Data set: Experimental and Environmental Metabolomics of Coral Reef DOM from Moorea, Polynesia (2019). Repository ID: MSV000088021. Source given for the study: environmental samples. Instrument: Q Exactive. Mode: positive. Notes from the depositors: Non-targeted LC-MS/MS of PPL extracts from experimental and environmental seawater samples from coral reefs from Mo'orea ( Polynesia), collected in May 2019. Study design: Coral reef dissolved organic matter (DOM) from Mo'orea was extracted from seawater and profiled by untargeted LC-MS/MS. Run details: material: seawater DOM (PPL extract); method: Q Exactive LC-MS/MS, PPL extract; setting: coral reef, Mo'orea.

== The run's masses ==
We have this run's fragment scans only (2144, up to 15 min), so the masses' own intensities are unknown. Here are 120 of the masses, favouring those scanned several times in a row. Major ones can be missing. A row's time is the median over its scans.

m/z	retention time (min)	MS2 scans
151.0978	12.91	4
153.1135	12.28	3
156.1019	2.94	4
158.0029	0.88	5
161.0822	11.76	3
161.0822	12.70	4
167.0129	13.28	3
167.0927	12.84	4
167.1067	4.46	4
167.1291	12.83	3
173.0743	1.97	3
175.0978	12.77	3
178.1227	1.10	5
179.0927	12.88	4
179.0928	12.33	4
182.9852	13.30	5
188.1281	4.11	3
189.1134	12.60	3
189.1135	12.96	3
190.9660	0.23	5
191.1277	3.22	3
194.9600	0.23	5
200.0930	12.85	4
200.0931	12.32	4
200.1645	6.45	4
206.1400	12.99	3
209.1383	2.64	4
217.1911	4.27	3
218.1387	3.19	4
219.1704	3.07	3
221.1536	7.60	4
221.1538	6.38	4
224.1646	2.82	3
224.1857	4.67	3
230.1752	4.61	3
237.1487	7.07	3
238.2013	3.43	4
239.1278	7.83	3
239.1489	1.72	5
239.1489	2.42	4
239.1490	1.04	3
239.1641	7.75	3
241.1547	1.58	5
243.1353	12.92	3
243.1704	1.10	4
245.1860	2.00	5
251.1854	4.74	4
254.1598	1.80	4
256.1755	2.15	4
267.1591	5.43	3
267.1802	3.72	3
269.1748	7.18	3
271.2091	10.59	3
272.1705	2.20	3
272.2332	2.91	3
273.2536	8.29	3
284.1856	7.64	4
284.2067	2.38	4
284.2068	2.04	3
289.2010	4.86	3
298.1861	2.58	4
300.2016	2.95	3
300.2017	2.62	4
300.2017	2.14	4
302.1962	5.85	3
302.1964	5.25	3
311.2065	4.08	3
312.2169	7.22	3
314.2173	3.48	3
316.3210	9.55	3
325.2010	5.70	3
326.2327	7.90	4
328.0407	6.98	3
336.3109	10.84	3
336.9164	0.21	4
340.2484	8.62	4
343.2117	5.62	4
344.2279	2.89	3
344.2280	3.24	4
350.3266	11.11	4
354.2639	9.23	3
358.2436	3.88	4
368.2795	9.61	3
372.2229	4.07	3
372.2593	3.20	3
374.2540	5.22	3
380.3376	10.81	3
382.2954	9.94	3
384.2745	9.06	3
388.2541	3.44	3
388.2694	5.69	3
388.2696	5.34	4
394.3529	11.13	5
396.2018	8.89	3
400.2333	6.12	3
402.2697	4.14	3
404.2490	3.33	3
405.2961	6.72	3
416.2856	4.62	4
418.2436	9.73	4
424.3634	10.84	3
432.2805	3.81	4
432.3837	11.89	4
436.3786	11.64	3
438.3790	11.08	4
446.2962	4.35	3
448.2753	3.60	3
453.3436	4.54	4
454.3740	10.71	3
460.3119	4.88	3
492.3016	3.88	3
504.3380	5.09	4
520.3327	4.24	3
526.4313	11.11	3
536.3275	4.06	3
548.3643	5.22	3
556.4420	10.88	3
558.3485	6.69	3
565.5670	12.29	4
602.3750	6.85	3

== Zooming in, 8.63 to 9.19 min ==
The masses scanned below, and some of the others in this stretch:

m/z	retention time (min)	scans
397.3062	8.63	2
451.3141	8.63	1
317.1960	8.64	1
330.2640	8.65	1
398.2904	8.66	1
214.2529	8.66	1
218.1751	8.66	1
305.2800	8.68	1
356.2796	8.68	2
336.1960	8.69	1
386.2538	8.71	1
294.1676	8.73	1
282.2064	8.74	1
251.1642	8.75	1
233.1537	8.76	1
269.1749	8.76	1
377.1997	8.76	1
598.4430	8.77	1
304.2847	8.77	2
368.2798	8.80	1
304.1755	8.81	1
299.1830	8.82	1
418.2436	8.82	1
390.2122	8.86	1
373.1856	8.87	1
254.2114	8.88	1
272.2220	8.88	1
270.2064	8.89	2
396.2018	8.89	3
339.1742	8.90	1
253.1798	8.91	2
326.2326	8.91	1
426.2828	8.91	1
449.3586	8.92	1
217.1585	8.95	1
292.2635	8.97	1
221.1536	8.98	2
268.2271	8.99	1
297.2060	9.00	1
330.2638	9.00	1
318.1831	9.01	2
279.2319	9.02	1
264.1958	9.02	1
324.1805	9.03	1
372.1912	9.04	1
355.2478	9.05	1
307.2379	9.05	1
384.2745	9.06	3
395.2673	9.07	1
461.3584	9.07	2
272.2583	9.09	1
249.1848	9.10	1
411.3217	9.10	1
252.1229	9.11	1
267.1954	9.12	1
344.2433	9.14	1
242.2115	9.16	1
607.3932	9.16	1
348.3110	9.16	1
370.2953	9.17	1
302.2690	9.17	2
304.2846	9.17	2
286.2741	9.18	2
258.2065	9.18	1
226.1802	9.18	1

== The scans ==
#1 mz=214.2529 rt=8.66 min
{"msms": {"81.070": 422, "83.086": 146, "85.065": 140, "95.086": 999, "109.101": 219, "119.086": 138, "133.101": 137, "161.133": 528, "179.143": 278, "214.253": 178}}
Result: Ion formula probably C14H32N+.

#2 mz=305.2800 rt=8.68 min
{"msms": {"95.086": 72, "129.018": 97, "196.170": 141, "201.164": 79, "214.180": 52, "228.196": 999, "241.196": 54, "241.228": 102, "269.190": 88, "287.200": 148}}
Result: Ion formula probably C16H37N2O3+. This ion alone may not settle the call. Estimated probability 0.59.
Peak formulas, by exact mass: 95.086 = C7H11+; 228.196 = C13H26NO2+; 241.228 = C14H29N2O+

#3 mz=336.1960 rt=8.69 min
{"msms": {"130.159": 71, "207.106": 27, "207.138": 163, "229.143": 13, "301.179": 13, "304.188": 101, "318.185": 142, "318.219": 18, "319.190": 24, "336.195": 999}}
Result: Likely formula C22H25NO2 ([M+H]+, ion C22H26NO2+). Estimated probability 0.78.
Structure candidates for C22H25NO2 [M+H]+, most likely first: CCCCCC(O)c1cccc(OCc2ccc3ccccc3n2)c1 (9%); 9-carbazol-9-yl-2-methylidenenonanoic acid, C=C(CCCCCCCn1c2ccccc2c2ccccc21)C(=O)O (3%); something else (88%)
Peak formulas, by exact mass: 207.138 = C13H19O2+ loss of C9H7N; 318.185 = C22H24NO+ loss of H2O; 336.195 = C22H26NO2+ (precursor)

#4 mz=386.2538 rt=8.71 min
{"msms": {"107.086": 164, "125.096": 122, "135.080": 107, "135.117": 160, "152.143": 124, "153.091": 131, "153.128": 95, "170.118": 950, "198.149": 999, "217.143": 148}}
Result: Likely formula C20H35NO6 ([M+H]+, ion C20H36NO6+). Estimated probability 0.98.
Structure candidates for C20H35NO6 [M+H]+, most likely first: O=C(O)CCCCCCCCCC(=O)NC(=O)CCCCCCCC(=O)O (in silico) (21%); something else (79%)
Peak formulas, by exact mass: 107.086 = C8H11+; 125.096 = C8H13O+; 135.080 = C9H11O+; 135.117 = C10H15+; 152.143 = C10H18N+; 153.091 = C9H13O2+; 153.128 = C10H17O+; 170.118 = C9H16NO2+; 198.149 = C11H20NO2+ loss of C9H16O4; 217.143 = C11H21O4+ loss of C9H15NO2

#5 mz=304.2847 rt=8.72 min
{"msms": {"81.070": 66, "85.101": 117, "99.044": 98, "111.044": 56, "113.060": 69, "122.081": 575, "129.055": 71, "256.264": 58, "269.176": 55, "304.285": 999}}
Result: Ion formula probably C17H38NO3+. Estimated probability 0.75.
Structure candidates for C17H37NO3 [M+H]+, most likely first: N,N-bis(2-hydroxyethyl)tridecan-1-amine oxide, CCCCCCCCCCCCC[N+]([O-])(CCO)CCO (20%); something else (80%)
Peak formulas, by exact mass: 81.070 = C6H9+; 85.101 = C6H13+; 99.044 = C5H7O2+; 113.060 = C6H9O2+; 122.081 = C4H12NO3+ loss of C13H26; 256.264 = C16H34NO+ loss of CH4O2; 304.285 = C17H38NO3+ (precursor)

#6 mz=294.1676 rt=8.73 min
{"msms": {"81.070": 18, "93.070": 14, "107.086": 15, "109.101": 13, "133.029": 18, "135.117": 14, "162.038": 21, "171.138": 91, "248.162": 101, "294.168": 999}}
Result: The ion is C14H25NNaO4+. This ion alone may not settle the call. Estimated probability 0.95.
Peak formulas, by exact mass: 81.070 = C6H9+; 93.070 = C7H9+; 107.086 = C8H11+ loss of C6H14NNaO4; 109.101 = C8H13+ loss of C6H12NNaO4; 133.029 = C8H5O2+; 135.117 = C10H15+ loss of C4H10NNaO4; 171.138 = C10H19O2+ loss of C4H6NNaO2; 248.162 = C13H23NNaO2+ loss of CH2O2; 294.168 = C14H25NNaO4+ (precursor)

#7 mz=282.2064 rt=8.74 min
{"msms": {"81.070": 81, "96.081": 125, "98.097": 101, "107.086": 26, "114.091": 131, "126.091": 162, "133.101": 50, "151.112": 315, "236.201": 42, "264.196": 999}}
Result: The ion is C16H28NO3+. Estimated probability 1.00.
Peak formulas, by exact mass: 81.070 = C6H9+; 96.081 = C6H10N+ loss of C10H18O3; 98.097 = C6H12N+ loss of C10H16O3; 114.091 = C6H12NO+ loss of C10H16O2; 126.091 = C7H12NO+ loss of C9H16O2; 133.101 = C10H13+ loss of C6H15NO3; 151.112 = C10H15O+ loss of C6H13NO2; 236.201 = C15H26NO+ loss of CH2O2; 264.196 = C16H26NO2+ loss of H2O

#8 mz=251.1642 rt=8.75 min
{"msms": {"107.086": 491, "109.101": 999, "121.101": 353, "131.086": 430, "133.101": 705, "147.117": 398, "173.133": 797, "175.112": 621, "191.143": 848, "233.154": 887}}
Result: The ion is C15H23O3+. Estimated probability 1.00.
Peak formulas, by exact mass: 107.086 = C8H11+ loss of C7H12O3; 109.101 = C8H13+ loss of C7H10O3; 121.101 = C9H13+ loss of C6H10O3; 131.086 = C10H11+ loss of C5H12O3; 133.101 = C10H13+ loss of C5H10O3; 147.117 = C11H15+ loss of C4H8O3; 173.133 = C13H17+ loss of C2H6O3; 175.112 = C12H15O+ loss of C3H8O2; 191.143 = C13H19O+ loss of C2H4O2; 233.154 = C15H21O2+ loss of H2O

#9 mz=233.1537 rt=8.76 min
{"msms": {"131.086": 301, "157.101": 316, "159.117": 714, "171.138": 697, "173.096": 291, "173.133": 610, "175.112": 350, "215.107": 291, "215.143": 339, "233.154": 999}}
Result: The ion is C15H21O2+. Estimated probability 1.00.
Peak formulas, by exact mass: 131.086 = C10H11+ loss of C5H10O2; 157.101 = C12H13+ loss of C3H8O2; 159.117 = C12H15+ loss of C3H6O2; 173.096 = C12H13O+ loss of C3H8O; 173.133 = C13H17+ loss of C2H4O2; 175.112 = C12H15O+ loss of C3H6O; 215.143 = C15H19O+ loss of H2O; 233.154 = C15H21O2+ (precursor)

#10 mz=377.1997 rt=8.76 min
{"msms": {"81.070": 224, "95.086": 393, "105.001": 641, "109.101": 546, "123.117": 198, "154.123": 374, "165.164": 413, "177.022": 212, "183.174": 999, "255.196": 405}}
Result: Small ions: 165.164 C12H21+, 154.123 C9H16NO+, 123.117 C9H15+, 109.101 C8H13+, 95.086 C7H11+, 81.070 C6H9+. Formula: undetermined. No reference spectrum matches.

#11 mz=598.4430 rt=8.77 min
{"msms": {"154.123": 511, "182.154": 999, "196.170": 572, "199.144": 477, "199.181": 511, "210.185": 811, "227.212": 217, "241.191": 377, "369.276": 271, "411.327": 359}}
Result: Small ions: 154.123 C9H16NO+. Formula candidates: C32H60N3O7+ 0.21. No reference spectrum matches.

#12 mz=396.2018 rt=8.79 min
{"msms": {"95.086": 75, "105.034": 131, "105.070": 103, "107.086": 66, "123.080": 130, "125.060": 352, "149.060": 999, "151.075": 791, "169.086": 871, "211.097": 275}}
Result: Likely formula C20H26O7 ([M+NH4]+, ion C20H30NO7+). Estimated probability 0.99.
Peak formulas, by exact mass: 95.086 = C7H11+; 105.034 = C7H5O+; 105.070 = C8H9+; 107.086 = C8H11+; 123.080 = C8H11O+; 125.060 = C7H9O2+; 149.060 = C9H9O2+; 151.075 = C9H11O2+; 169.086 = C9H13O3+; 211.097 = C11H15O4+ loss of C9H15NO3

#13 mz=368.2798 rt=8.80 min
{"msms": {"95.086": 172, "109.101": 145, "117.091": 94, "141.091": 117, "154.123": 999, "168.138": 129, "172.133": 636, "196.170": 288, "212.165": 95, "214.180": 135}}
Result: The ion is C21H38NO4+. Estimated probability 0.99.
Peak formulas, by exact mass: 95.086 = C7H11+; 109.101 = C8H13+; 117.091 = C6H13O2+; 141.091 = C8H13O2+; 154.123 = C9H16NO+; 168.138 = C10H18NO+; 172.133 = C9H18NO2+ loss of C12H20O2; 196.170 = C12H22NO+ loss of C9H16O3; 212.165 = C12H22NO2+ loss of C9H16O2; 214.180 = C12H24NO2+ loss of C9H14O2

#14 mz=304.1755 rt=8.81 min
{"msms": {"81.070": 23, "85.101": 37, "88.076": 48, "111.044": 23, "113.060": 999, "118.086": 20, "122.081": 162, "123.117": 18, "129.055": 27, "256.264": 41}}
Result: The ion is C14H26NO6+. Estimated probability 1.00. Likely class: Carboxylic acids and derivatives.
Peak formulas, by exact mass: 113.060 = C6H9O2+ loss of C8H17NO4

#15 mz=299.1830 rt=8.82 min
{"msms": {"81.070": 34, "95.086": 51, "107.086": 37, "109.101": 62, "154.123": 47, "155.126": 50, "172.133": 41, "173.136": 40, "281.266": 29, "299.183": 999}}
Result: Likely formula C14H28O5 ([M+Na]+, ion C14H28NaO5+). This ion alone may not settle the call. Estimated probability 0.91.
Peak formulas, by exact mass: 81.070 = C6H9+; 95.086 = C7H11+; 107.086 = C8H11+; 109.101 = C8H13+; 299.183 = C14H28NaO5+ (precursor)

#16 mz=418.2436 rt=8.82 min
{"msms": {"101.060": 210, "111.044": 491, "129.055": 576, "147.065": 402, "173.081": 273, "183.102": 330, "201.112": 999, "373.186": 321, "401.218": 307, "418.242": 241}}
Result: The ion is C20H36NO8+. Estimated probability 1.00.
Peak formulas, by exact mass: 101.060 = C5H9O2+; 111.044 = C6H7O2+; 129.055 = C6H9O3+; 147.065 = C6H11O4+; 173.081 = C8H13O4+; 183.102 = C10H15O3+; 201.112 = C10H17O4+; 373.186 = C18H29O8+ loss of C2H7N; 401.218 = C20H33O8+ loss of NH3; 418.242 = C20H36NO8+ (precursor)

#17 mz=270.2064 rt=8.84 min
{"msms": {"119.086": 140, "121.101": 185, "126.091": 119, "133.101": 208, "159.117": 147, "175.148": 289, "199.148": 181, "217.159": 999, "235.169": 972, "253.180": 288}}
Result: The ion is C15H28NO3+. Estimated probability 1.00.
Peak formulas, by exact mass: 119.086 = C9H11+; 121.101 = C9H13+ loss of C6H15NO3; 133.101 = C10H13+; 159.117 = C12H15+; 175.148 = C13H19+; 199.148 = C15H19+; 217.159 = C15H21O+ loss of 2 H2O + NH3; 235.169 = C15H23O2+ loss of H2O + NH3; 253.180 = C15H25O3+ loss of NH3

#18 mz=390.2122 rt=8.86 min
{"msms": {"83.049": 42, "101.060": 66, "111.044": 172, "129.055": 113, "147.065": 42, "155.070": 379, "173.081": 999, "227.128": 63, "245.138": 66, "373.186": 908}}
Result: Likely formula C18H28O8 ([M+NH4]+, ion C18H32NO8+). Estimated probability 1.00.
Structure candidates for C18H28O8 [M+NH4]+, most likely first: O=C1CCCCC(=O)OCCOC(=O)CCCCC(=O)OCCCCO1 (in silico) (11%); something else (89%)
Peak formulas, by exact mass: 83.049 = C5H7O+; 101.060 = C5H9O2+; 111.044 = C6H7O2+; 129.055 = C6H9O3+; 147.065 = C6H11O4+; 155.070 = C8H11O3+; 173.081 = C8H13O4+; 227.128 = C12H19O4+ loss of C6H13NO4; 245.138 = C12H21O5+ loss of C6H11NO3; 373.186 = C18H29O8+ loss of NH3

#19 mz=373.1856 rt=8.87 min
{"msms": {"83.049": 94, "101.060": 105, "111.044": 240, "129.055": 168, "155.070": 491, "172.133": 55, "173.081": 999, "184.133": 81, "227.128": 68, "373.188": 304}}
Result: Appears at about the same time as scan 18, and together they fit one molecule, C18H28O8, as [M+NH4]+ there and [M+H]+ here. That would make the ion C18H29O8+.
Structure candidates for C18H28O8 [M+H]+, most likely first: O=C1CCCCC(=O)OCCOC(=O)CCCCC(=O)OCCCCO1 (in silico) (12%); O=C1CCCCC(=O)OCCCCOC(=O)CCC(=O)OCCCCO1 (in silico) (3%); something else (85%)
Peak formulas, by exact mass: 83.049 = C5H7O+; 101.060 = C5H9O2+; 111.044 = C6H7O2+; 129.055 = C6H9O3+; 155.070 = C8H11O3+; 173.081 = C8H13O4+; 227.128 = C12H19O4+ loss of C6H10O4; 373.188 = C18H29O8+ (precursor)

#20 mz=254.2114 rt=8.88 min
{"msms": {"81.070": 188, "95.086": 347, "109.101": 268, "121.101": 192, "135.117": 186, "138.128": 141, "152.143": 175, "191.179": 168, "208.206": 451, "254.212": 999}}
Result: The ion is C15H28NO2+. Estimated probability 0.99.
Peak formulas, by exact mass: 81.070 = C6H9+ loss of C9H19NO2; 95.086 = C7H11+ loss of C8H17NO2; 109.101 = C8H13+ loss of C7H15NO2; 121.101 = C9H13+ loss of C6H15NO2; 135.117 = C10H15+ loss of C5H13NO2; 138.128 = C9H16N+ loss of C6H12O2; 152.143 = C10H18N+ loss of C5H10O2; 191.179 = C14H23+ loss of CH5NO2; 208.206 = C14H26N+ loss of CH2O2; 254.212 = C15H28NO2+ (precursor)

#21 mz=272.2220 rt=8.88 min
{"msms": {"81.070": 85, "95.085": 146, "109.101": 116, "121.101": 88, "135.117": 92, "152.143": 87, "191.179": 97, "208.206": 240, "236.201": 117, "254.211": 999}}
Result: Likely formula C15H29NO3 ([M+H]+, ion C15H30NO3+). Estimated probability 0.98.
Structure candidates for C15H29NO3 [M+H]+, most likely first: 15-amino-15-oxopentadecanoic acid, NC(=O)CCCCCCCCCCCCCC(=O)O (in silico) (16%); something else (84%)
Peak formulas, by exact mass: 81.070 = C6H9+ loss of C9H21NO3; 95.085 = C7H11+ loss of C8H19NO3; 109.101 = C8H13+ loss of C7H17NO3; 121.101 = C9H13+; 135.117 = C10H15+; 152.143 = C10H18N+ loss of C5H12O3; 191.179 = C14H23+; 208.206 = C14H26N+ loss of CH2O2 + H2O; 236.201 = C15H26NO+ loss of 2 H2O; 254.211 = C15H28NO2+ loss of H2O

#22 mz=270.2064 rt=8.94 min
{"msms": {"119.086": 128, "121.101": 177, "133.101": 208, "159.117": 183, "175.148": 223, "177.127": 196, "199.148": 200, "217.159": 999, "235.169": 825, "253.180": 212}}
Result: Likely formula C15H24O3 ([M+NH4]+, ion C15H28NO3+). Estimated probability 1.00.
Peak formulas, by exact mass: 119.086 = C9H11+; 121.101 = C9H13+ loss of C6H15NO3; 133.101 = C10H13+; 159.117 = C12H15+; 175.148 = C13H19+; 177.127 = C12H17O+; 199.148 = C15H19+; 217.159 = C15H21O+ loss of 2 H2O + NH3; 235.169 = C15H23O2+ loss of H2O + NH3; 253.180 = C15H25O3+ loss of NH3

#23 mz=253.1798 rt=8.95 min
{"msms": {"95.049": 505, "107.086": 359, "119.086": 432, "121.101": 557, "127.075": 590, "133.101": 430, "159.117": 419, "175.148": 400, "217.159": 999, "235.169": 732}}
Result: Elutes with scan 22, and together they fit one molecule, C15H24O3, as [M+NH4]+ there and [M+H]+ here. That would make the ion C15H25O3+.
Peak formulas, by exact mass: 95.049 = C6H7O+ loss of C9H18O2; 107.086 = C8H11+ loss of C7H14O3; 119.086 = C9H11+ loss of C6H14O3; 121.101 = C9H13+ loss of C6H12O3; 127.075 = C7H11O2+ loss of C8H14O; 133.101 = C10H13+ loss of C5H12O3; 159.117 = C12H15+; 175.148 = C13H19+ loss of C2H6O3; 217.159 = C15H21O+ loss of 2 H2O; 235.169 = C15H23O2+ loss of H2O

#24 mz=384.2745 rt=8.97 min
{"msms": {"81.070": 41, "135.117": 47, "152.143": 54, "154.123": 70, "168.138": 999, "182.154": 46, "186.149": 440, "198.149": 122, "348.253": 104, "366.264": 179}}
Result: The ion is C21H38NO5+. Estimated probability 1.00.
Peak formulas, by exact mass: 81.070 = C6H9+; 135.117 = C10H15+; 152.143 = C10H18N+; 154.123 = C9H16NO+; 168.138 = C10H18NO+; 182.154 = C11H20NO+; 186.149 = C10H20NO2+ loss of C11H18O3; 198.149 = C11H20NO2+ loss of C10H18O3; 348.253 = C21H34NO3+ loss of 2 H2O; 366.264 = C21H36NO4+ loss of H2O

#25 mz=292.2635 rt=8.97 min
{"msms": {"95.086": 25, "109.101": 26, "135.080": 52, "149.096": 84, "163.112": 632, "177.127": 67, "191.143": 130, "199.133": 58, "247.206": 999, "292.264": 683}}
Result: The ion is C19H34NO+. Estimated probability 1.00. Likely class: Benzene and substituted derivatives.
Peak formulas, by exact mass: 135.080 = C9H11O+ loss of C10H23N; 149.096 = C10H13O+ loss of C9H21N; 163.112 = C11H15O+ loss of C8H19N; 177.127 = C12H17O+ loss of C7H17N; 191.143 = C13H19O+ loss of C6H15N; 247.206 = C17H27O+ loss of C2H7N; 292.264 = C19H34NO+ (precursor)

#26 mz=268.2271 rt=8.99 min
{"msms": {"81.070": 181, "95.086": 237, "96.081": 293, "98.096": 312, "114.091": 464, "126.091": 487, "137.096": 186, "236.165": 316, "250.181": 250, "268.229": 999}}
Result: The ion is C16H30NO2+. Estimated probability 0.99.
Peak formulas, by exact mass: 81.070 = C6H9+ loss of C10H21NO2; 95.086 = C7H11+ loss of C9H19NO2; 96.081 = C6H10N+ loss of C10H20O2; 98.096 = C6H12N+ loss of C10H18O2; 114.091 = C6H12NO+ loss of C10H18O; 126.091 = C7H12NO+ loss of C9H18O; 137.096 = C9H13O+ loss of C7H17NO; 268.229 = C16H30NO2+ (precursor)

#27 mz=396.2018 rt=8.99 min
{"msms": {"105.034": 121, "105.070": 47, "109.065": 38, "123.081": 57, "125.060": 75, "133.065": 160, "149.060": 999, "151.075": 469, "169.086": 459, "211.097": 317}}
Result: Likely formula C20H26O7 ([M+NH4]+, ion C20H30NO7+). Estimated probability 0.99.
Peak formulas, by exact mass: 105.034 = C7H5O+; 105.070 = C8H9+; 123.081 = C8H11O+; 125.060 = C7H9O2+; 133.065 = C9H9O+; 149.060 = C9H9O2+; 151.075 = C9H11O2+; 169.086 = C9H13O3+; 211.097 = C11H15O4+ loss of C9H15NO3

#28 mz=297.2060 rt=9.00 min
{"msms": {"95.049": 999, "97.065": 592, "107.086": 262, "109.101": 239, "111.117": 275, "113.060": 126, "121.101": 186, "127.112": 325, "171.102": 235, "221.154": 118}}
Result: The ion is C17H29O4+. Estimated probability 0.91.
Peak formulas, by exact mass: 95.049 = C6H7O+; 97.065 = C6H9O+; 107.086 = C8H11+ loss of C9H18O4; 109.101 = C8H13+ loss of C9H16O4; 111.117 = C8H15+ loss of C9H14O4; 113.060 = C6H9O2+ loss of C11H20O2; 121.101 = C9H13+ loss of C8H16O4; 127.112 = C8H15O+ loss of C9H14O3; 171.102 = C9H15O3+ loss of C8H14O; 221.154 = C14H21O2+ loss of C3H8O2

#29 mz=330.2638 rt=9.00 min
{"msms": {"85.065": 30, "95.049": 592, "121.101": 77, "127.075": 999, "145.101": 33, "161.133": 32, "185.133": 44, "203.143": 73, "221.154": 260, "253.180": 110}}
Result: Likely formula C18H32O4 ([M+NH4]+, ion C18H36NO4+). Estimated probability 0.90.
Peak formulas, by exact mass: 95.049 = C6H7O+; 121.101 = C9H13+; 127.075 = C7H11O2+; 253.180 = C15H25O3+

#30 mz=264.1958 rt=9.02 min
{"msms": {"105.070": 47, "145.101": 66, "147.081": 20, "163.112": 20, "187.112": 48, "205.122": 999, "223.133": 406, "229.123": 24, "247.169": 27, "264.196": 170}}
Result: The ion is C16H26NO2+. Estimated probability 0.96.
Peak formulas, by exact mass: 105.070 = C8H9+ loss of C8H17NO2; 145.101 = C11H13+ loss of C5H13NO2; 187.112 = C13H15O+; 205.122 = C13H17O2+ loss of C3H9N; 264.196 = C16H26NO2+ (precursor)

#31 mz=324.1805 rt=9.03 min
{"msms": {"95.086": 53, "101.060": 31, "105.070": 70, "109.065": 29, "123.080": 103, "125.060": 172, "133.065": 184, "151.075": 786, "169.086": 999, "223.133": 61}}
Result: The ion is C17H26NO5+. Estimated probability 1.00.
Peak formulas, by exact mass: 95.086 = C7H11+; 105.070 = C8H9+; 123.080 = C8H11O+; 125.060 = C7H9O2+ loss of C10H17NO3; 133.065 = C9H9O+ loss of C8H17NO4; 151.075 = C9H11O2+ loss of C8H15NO3; 169.086 = C9H13O3+ loss of C8H13NO2; 223.133 = C13H19O3+ loss of C4H7NO2

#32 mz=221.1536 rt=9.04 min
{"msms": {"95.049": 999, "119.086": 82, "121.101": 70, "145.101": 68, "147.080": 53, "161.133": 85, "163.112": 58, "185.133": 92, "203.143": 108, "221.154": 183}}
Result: The ion is C14H21O2+. Estimated probability 1.00.
Peak formulas, by exact mass: 95.049 = C6H7O+ loss of C8H14O; 119.086 = C9H11+ loss of C5H10O2; 121.101 = C9H13+ loss of C5H8O2; 145.101 = C11H13+ loss of C3H8O2; 147.080 = C10H11O+ loss of C4H10O; 161.133 = C12H17+ loss of C2H4O2; 163.112 = C11H15O+ loss of C3H6O; 185.133 = C14H17+ loss of 2 H2O; 203.143 = C14H19O+ loss of H2O; 221.154 = C14H21O2+ (precursor)

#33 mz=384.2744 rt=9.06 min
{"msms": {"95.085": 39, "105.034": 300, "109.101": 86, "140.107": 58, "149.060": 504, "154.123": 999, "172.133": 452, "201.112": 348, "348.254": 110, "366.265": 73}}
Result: The ion is C21H38NO5+. Estimated probability 0.99.
Peak formulas, by exact mass: 105.034 = C7H5O+; 109.101 = C8H13+; 140.107 = C8H14NO+; 149.060 = C9H9O2+; 154.123 = C9H16NO+; 172.133 = C9H18NO2+; 201.112 = C10H17O4+ loss of C11H21NO; 348.254 = C21H34NO3+ loss of 2 H2O; 366.265 = C21H36NO4+ loss of H2O

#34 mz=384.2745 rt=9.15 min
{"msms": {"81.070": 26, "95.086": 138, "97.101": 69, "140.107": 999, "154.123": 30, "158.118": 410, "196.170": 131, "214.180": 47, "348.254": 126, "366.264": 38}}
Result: The ion is C21H38NO5+. Estimated probability 1.00.
Peak formulas, by exact mass: 95.086 = C7H11+; 97.101 = C7H13+; 140.107 = C8H14NO+; 158.118 = C8H16NO2+; 196.170 = C12H22NO+ loss of C9H16O4; 214.180 = C12H24NO2+ loss of C9H14O3; 348.254 = C21H34NO3+ loss of 2 H2O

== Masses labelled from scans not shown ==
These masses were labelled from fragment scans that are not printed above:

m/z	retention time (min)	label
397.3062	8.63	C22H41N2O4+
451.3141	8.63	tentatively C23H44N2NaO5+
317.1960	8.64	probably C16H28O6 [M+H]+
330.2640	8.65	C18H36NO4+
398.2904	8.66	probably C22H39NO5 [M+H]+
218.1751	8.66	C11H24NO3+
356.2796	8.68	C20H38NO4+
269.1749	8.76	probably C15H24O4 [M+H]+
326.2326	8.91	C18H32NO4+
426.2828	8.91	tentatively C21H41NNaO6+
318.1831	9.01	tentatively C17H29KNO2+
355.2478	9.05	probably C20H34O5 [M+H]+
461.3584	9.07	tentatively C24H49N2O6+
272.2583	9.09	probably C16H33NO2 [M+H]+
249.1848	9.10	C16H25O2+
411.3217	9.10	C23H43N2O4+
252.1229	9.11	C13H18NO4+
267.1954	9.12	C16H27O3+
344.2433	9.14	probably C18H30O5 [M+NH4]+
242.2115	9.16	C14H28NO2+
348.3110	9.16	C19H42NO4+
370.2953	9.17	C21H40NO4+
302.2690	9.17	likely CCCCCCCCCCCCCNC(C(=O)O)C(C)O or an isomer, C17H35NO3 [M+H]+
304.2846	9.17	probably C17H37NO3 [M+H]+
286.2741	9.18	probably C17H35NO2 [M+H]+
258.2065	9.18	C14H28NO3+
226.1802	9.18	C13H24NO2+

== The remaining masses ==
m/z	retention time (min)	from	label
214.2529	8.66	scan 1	tentatively C14H32N+
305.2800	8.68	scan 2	tentatively C16H37N2O3+
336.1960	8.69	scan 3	probably C22H25NO2 [M+H]+
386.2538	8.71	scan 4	probably C20H35NO6 [M+H]+
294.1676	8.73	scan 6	probably C14H25NNaO4+
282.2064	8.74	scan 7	C16H28NO3+
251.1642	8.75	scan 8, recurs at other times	C15H23O3+ (perhaps background, or a peak's tail)
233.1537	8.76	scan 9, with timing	probably [M+H-2H2O]+ of the molecule that gives 269.1749 (C15H24O4)
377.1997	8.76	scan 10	unassigned
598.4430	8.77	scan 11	unassigned
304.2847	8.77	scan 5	tentatively C17H38NO3+
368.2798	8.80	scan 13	C21H38NO4+
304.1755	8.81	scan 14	C14H26NO6+
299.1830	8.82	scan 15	probably C14H28O5 [M+Na]+
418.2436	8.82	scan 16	C20H36NO8+
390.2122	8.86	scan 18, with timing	probably [M+NH4]+ of the molecule that gives 373.1856 (C18H28O8)
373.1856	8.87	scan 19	probably C18H28O8 [M+H]+
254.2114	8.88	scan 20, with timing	probably [M+H-H2O]+ of the molecule that gives 272.2220 (C15H29NO3)
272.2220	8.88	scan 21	probably C15H29NO3 [M+H]+
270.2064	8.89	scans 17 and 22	probably C15H24O3 [M+NH4]+
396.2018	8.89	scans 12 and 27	probably C20H26O7 [M+NH4]+
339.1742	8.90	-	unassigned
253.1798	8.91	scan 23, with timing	probably [M+H]+ of the molecule that gives 270.2064 (C15H24O3)
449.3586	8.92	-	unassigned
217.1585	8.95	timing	probably [M+H-2H2O]+ of the molecule that gives 270.2064 (C15H24O3)
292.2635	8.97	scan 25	C19H34NO+
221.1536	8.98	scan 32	C14H21O2+
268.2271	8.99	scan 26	C16H30NO2+
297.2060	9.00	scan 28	C17H29O4+
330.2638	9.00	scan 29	probably C18H32O4 [M+NH4]+
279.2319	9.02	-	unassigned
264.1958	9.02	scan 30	C16H26NO2+
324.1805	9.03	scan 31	C17H26NO5+
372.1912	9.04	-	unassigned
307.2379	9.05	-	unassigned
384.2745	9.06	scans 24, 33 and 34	C21H38NO5+
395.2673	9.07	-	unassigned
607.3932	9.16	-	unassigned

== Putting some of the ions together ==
- At 8.76 min, 2 masses probably come from one molecule, C15H24O4: 269.1749 [M+H]+ and 233.1537 [M+H-2H2O]+.
- At 8.87 min, 2 masses probably come from one molecule, C18H28O8: 373.1856 [M+H]+ and 390.2122 [M+NH4]+.
- At 8.88 min, 2 masses probably come from one molecule, C15H29NO3: 272.2220 [M+H]+ and 254.2114 [M+H-H2O]+.
- At 8.89 min, 3 masses probably come from one molecule, C15H24O3: 270.2064 [M+NH4]+, 253.1798 [M+H]+ and 217.1585 [M+H-2H2O]+.